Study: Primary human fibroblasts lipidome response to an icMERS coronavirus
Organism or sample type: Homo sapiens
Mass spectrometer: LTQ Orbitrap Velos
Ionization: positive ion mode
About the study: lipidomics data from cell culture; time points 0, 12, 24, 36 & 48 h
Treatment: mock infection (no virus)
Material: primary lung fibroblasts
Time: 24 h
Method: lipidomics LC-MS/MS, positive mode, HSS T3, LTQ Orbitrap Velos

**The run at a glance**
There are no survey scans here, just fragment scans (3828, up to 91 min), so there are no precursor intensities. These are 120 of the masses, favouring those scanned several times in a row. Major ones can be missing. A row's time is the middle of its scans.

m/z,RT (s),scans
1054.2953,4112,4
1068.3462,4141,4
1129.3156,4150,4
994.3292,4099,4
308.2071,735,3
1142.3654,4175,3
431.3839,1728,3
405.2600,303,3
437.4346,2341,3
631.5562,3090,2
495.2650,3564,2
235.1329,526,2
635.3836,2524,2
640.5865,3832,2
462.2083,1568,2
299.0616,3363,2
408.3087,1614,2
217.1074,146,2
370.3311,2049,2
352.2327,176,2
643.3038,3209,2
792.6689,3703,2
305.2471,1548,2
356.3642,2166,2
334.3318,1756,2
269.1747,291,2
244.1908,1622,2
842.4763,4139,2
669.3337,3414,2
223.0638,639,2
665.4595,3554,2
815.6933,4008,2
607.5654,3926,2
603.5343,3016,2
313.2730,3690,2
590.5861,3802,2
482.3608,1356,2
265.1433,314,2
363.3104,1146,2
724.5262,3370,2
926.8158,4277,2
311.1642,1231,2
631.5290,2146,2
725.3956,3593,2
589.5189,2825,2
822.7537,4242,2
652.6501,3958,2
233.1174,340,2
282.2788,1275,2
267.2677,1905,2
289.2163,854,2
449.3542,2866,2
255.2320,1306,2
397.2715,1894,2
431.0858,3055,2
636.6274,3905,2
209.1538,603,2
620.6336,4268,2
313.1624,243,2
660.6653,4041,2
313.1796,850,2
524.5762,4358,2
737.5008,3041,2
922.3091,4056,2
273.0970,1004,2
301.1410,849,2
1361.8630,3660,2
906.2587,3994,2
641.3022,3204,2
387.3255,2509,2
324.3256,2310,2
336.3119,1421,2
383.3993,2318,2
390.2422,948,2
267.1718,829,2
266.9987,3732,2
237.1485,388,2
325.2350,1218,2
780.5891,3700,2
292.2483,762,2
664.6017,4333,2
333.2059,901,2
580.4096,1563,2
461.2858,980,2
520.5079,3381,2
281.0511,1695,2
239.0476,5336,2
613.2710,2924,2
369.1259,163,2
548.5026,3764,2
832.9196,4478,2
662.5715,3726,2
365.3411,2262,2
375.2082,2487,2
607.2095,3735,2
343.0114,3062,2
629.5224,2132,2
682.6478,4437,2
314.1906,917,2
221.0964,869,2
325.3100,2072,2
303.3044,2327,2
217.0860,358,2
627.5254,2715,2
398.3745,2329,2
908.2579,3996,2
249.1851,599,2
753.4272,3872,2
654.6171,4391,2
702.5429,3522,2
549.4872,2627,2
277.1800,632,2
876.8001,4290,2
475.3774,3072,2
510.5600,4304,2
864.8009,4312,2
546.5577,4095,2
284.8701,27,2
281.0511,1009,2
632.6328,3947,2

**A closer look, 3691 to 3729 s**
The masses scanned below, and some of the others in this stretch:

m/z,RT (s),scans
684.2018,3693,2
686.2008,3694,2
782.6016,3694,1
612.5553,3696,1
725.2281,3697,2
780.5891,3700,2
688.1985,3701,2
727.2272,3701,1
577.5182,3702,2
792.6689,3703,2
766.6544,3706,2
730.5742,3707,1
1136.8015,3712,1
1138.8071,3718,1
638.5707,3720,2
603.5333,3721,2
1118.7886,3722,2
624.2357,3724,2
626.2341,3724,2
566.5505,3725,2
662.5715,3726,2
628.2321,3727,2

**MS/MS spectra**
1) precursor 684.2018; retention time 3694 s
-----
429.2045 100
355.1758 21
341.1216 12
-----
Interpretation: Likely siloxane background ion. A better scan would help confirm this.

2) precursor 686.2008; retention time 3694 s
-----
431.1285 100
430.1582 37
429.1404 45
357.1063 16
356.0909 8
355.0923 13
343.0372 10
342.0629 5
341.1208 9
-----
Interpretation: Likely siloxane background ion. A better scan would help confirm this.

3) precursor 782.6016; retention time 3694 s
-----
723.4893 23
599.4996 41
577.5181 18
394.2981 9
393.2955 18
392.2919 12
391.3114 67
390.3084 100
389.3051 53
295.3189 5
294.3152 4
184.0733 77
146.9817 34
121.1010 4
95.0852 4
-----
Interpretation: Tentative composition C45H85NO7P+. A better scan would help confirm this.
Peaks:
  577.5181 = C37H69O4+
  392.2919 = C20H43NO4P+
  389.3051 = C25H41O3+
  294.3152 = C20H40N+
  184.0733 = C5H15NO4P+
  121.1010 = C9H13+
  95.0852 = C7H11+

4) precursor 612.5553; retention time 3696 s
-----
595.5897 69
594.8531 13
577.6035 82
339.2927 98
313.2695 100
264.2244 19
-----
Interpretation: The ion is C37H74NO5+. A better scan would help confirm this. Some main peaks are unassigned, so the spectrum may be mixed.

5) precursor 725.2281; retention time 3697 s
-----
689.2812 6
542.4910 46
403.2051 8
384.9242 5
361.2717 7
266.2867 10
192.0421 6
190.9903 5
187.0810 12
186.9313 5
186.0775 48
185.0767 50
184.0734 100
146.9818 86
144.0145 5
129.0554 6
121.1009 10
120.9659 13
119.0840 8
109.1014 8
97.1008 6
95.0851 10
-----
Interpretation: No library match. Formula: undetermined. By mass alone: 121.1009 C9H13+, 109.1014 C8H13+, 97.1008 C7H13+, 95.0851 C7H11+.

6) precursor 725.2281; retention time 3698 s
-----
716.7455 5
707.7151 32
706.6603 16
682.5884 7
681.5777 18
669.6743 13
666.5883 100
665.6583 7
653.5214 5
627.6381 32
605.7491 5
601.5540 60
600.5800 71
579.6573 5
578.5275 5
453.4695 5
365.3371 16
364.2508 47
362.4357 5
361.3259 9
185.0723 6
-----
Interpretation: Tentative composition C33H41O18+. Some main peaks are unassigned, so the spectrum may be mixed.

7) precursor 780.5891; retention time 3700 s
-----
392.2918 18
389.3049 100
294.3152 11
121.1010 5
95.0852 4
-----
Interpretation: The ion is C45H83NO7P+. Class: Glycerophospholipids.
Peaks:
  392.2918 = C20H43NO4P+
  389.3049 = C25H41O3+
  294.3152 = C20H40N+
  121.1010 = C9H13+
  95.0852 = C7H11+

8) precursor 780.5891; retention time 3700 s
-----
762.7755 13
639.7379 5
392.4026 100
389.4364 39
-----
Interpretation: Likely the lipid PE 40:3 (C45H84NO8P, [M+H-H2O]+).

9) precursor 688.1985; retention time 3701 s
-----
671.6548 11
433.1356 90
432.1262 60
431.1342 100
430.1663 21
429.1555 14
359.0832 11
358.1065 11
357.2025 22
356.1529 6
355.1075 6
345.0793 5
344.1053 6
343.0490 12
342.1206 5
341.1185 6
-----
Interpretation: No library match. Formula candidates: C29H39NO16P+, score 0.09.

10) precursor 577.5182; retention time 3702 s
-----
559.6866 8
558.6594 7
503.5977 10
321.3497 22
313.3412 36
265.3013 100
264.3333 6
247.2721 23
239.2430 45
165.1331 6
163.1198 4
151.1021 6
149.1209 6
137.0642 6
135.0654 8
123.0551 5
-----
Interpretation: The ion is C37H69O4+. A better scan would help confirm this.

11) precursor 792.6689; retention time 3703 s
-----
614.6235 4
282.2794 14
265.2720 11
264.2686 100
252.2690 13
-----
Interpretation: Tentatively the lipid HexCer 42:2;O2 (C48H91NO8, [M+H-H2O]+).
Peaks:
  614.6235 = C42H80NO+ (C6H10O6 lost)
  282.2794 = C18H36NO+
  264.2686 = C18H34N+
  252.2690 = C17H34N+

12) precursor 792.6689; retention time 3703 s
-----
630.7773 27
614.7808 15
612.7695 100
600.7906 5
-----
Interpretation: The ion is C48H90NO7+. A better scan would help confirm this. Some main peaks are unassigned, so the spectrum may be mixed.

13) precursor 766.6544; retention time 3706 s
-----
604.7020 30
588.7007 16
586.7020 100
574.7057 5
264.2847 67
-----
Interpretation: The ion is C46H88NO7+. A better scan would help confirm this. Some main peaks are unassigned, so the spectrum may be mixed.

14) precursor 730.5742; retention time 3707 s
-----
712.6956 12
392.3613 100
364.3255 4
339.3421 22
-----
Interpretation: The ion is C41H81NO7P+. A better scan would help confirm this.

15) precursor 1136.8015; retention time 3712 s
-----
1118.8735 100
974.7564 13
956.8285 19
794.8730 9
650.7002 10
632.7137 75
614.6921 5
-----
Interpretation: Tentative composition C60H114NO18+. Another ion of the same compound would help confirm this.

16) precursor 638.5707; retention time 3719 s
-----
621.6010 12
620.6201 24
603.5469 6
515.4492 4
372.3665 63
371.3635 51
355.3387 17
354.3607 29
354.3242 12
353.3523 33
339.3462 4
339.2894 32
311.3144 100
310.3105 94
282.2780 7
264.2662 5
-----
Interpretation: Tentative composition C39H76NO5+.

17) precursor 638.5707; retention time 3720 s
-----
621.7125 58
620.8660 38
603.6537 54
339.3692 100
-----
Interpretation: Tentative composition C39H76NO5+. A better scan would help confirm this. Some main peaks are unassigned, so the spectrum may be mixed.

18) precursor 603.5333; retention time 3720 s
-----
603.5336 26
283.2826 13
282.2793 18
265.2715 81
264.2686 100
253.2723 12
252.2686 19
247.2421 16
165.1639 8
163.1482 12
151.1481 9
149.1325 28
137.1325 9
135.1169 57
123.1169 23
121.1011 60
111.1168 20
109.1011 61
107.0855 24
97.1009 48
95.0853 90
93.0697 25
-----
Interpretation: The ion is C39H71O4+. A better scan would help confirm this.
Peaks:
  603.5336 = C39H71O4+ precursor
  247.2421 = C18H31+
  165.1639 = C12H21+
  163.1482 = C12H19+
  151.1481 = C11H19+
  149.1325 = C11H17+
  137.1325 = C10H17+
  135.1169 = C10H15+
  123.1169 = C9H15+
  121.1011 = C9H13+
  111.1168 = C8H15+
  109.1011 = C8H13+
  107.0855 = C8H11+
  97.1009 = C7H13+
  95.0853 = C7H11+
  93.0697 = C7H9+

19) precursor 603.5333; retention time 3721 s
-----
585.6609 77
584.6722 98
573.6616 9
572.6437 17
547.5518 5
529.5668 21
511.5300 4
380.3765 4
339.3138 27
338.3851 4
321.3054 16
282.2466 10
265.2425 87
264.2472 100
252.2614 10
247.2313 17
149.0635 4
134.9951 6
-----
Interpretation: The ion is C39H71O4+. A better scan would help confirm this. Some main peaks are unassigned, so the spectrum may be mixed.

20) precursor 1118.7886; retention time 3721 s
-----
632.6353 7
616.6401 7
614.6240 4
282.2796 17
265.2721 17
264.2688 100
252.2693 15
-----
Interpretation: [M+H-H2O]+ of C60H113NO18; a weak lead is CCCCCCCCCCCCCC=CC(O)C(COC1OC(CO)C(OC2OC(CO)C(OC3OC(CO)C(O)C(O)C3O)C(O)C2O)C(O)C1O)NC(=O)CCCCCCCCCCCCCCCCCCCCCCC or something close to it. Class: Sphingolipids.
Chance of each structure for C60H113NO18 [M+H-H2O]+:
  CCCCCCCCCCCCCC=CC(O)C(COC1OC(CO)C(OC2OC(CO)C(OC3OC(CO)C(O)C(O)C3O)C(O)C2O)C(O)C1O)NC(=O)CCCCCCCCCCCCCCCCCCCCCCC (0.25)
  CCCCCCCCCCCCCC=CC(O)C(COC1OC(CO)C(O)C(OC2OC(CO)C(O)C(O)C2O)C1OC1OC(CO)C(O)C(O)C1O)NC(=O)CCCCCCCCCCCCCCCCCCCCCCC (0.07)
  CCCCCCCCCCCCCC=CC(O)C(COC1OC(COC2OC(CO)C(OC3OC(CO)C(O)C(O)C3O)C(O)C2O)C(O)C(O)C1O)NC(=O)CCCCCCCCCCCCCCCCCCCCCCC (0.06)
  iGb3Cer d18:1/24:0, CCCCCCCCCCCCCC=CC(O)C(COC1OC(CO)C(OC2OC(CO)C(O)C(OC3OC(CO)C(O)C(O)C3O)C2O)C(O)C1O)NC(=O)CCCCCCCCCCCCCCCCCCCCCCC (0.06)
  something else (0.56)
Peaks:
  632.6353 = C42H82NO2+
  616.6401 = C42H82NO+
  282.2796 = C18H36NO+
  264.2688 = C18H34N+
  252.2693 = C17H34N+

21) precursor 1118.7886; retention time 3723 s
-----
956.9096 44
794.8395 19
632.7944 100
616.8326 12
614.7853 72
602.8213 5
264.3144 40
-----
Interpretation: The ion is C60H112NO17+. A better scan would help confirm this. Some main peaks are unassigned, so the spectrum may be mixed.

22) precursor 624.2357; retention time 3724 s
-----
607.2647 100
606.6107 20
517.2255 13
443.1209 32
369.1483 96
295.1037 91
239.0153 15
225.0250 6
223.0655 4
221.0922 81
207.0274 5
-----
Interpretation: Likely siloxane background ion. A better scan would help confirm this.

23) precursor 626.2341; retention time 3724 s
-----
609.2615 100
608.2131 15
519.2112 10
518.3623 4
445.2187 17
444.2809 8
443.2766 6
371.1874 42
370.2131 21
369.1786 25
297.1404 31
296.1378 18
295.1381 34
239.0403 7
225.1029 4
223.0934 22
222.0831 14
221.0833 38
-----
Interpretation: Likely siloxane background ion. A better scan would help confirm this.

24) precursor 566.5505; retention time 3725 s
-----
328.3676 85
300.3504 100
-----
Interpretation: The ion is C36H72NO3+. A better scan would help confirm this. Some main peaks are unassigned, so the spectrum may be mixed.

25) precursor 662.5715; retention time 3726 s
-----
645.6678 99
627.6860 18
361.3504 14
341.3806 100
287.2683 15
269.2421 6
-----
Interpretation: The ion is C41H76NO5+. A better scan would help confirm this. Some main peaks are unassigned, so the spectrum may be mixed.

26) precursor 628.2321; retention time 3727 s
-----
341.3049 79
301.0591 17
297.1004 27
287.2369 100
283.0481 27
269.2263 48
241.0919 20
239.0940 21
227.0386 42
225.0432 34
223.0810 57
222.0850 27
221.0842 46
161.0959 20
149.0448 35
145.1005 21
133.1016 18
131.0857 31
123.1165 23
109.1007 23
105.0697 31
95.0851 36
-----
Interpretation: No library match. Formula: undetermined. By mass alone: 145.1005 C11H13+, 133.1016 C10H13+, 131.0857 C10H11+, 123.1165 C9H15+, 109.1007 C8H13+, 105.0697 C8H9+, 95.0851 C7H11+.

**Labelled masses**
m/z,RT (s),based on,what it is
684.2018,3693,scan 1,probably a siloxane background ion
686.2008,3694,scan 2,probably a siloxane background ion
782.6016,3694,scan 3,tentatively C45H85NO7P+
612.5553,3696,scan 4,probably C37H74NO5+ (the spectrum may be mixed)
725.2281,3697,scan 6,tentatively C33H41O18+ (the spectrum may be mixed)
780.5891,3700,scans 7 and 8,"likely PE 40:3, C45H84NO8P [M+H-H2O]+"
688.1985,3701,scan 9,no label
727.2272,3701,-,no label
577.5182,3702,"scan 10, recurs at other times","probably C37H69O4+ (perhaps background, or a peak's tail)"
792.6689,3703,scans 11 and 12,"tentatively HexCer 42:2;O2, C48H91NO8 [M+H-H2O]+"
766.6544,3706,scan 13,probably C46H88NO7+ (the spectrum may be mixed)
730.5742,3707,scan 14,probably C41H81NO7P+
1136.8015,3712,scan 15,tentatively C60H114NO18+
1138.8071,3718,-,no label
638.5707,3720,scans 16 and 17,tentatively C39H76NO5+
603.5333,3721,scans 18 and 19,probably C39H71O4+
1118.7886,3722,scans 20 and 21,"tentatively CCCCCCCCCCCCCC=CC(O)C(COC1OC(CO)C(OC2OC(CO)C(OC3OC(CO)C(O)C(O)C3O)C(O)C2O)C(O)C1O)NC(=O)CCCCCCCCCCCCCCCCCCCCCCC or an isomer, C60H113NO18 [M+H-H2O]+"
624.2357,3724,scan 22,probably a siloxane background ion
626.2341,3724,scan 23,probably a siloxane background ion
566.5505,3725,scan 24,probably C36H72NO3+ (the spectrum may be mixed)
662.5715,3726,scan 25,probably C41H76NO5+ (the spectrum may be mixed)
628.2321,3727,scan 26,no label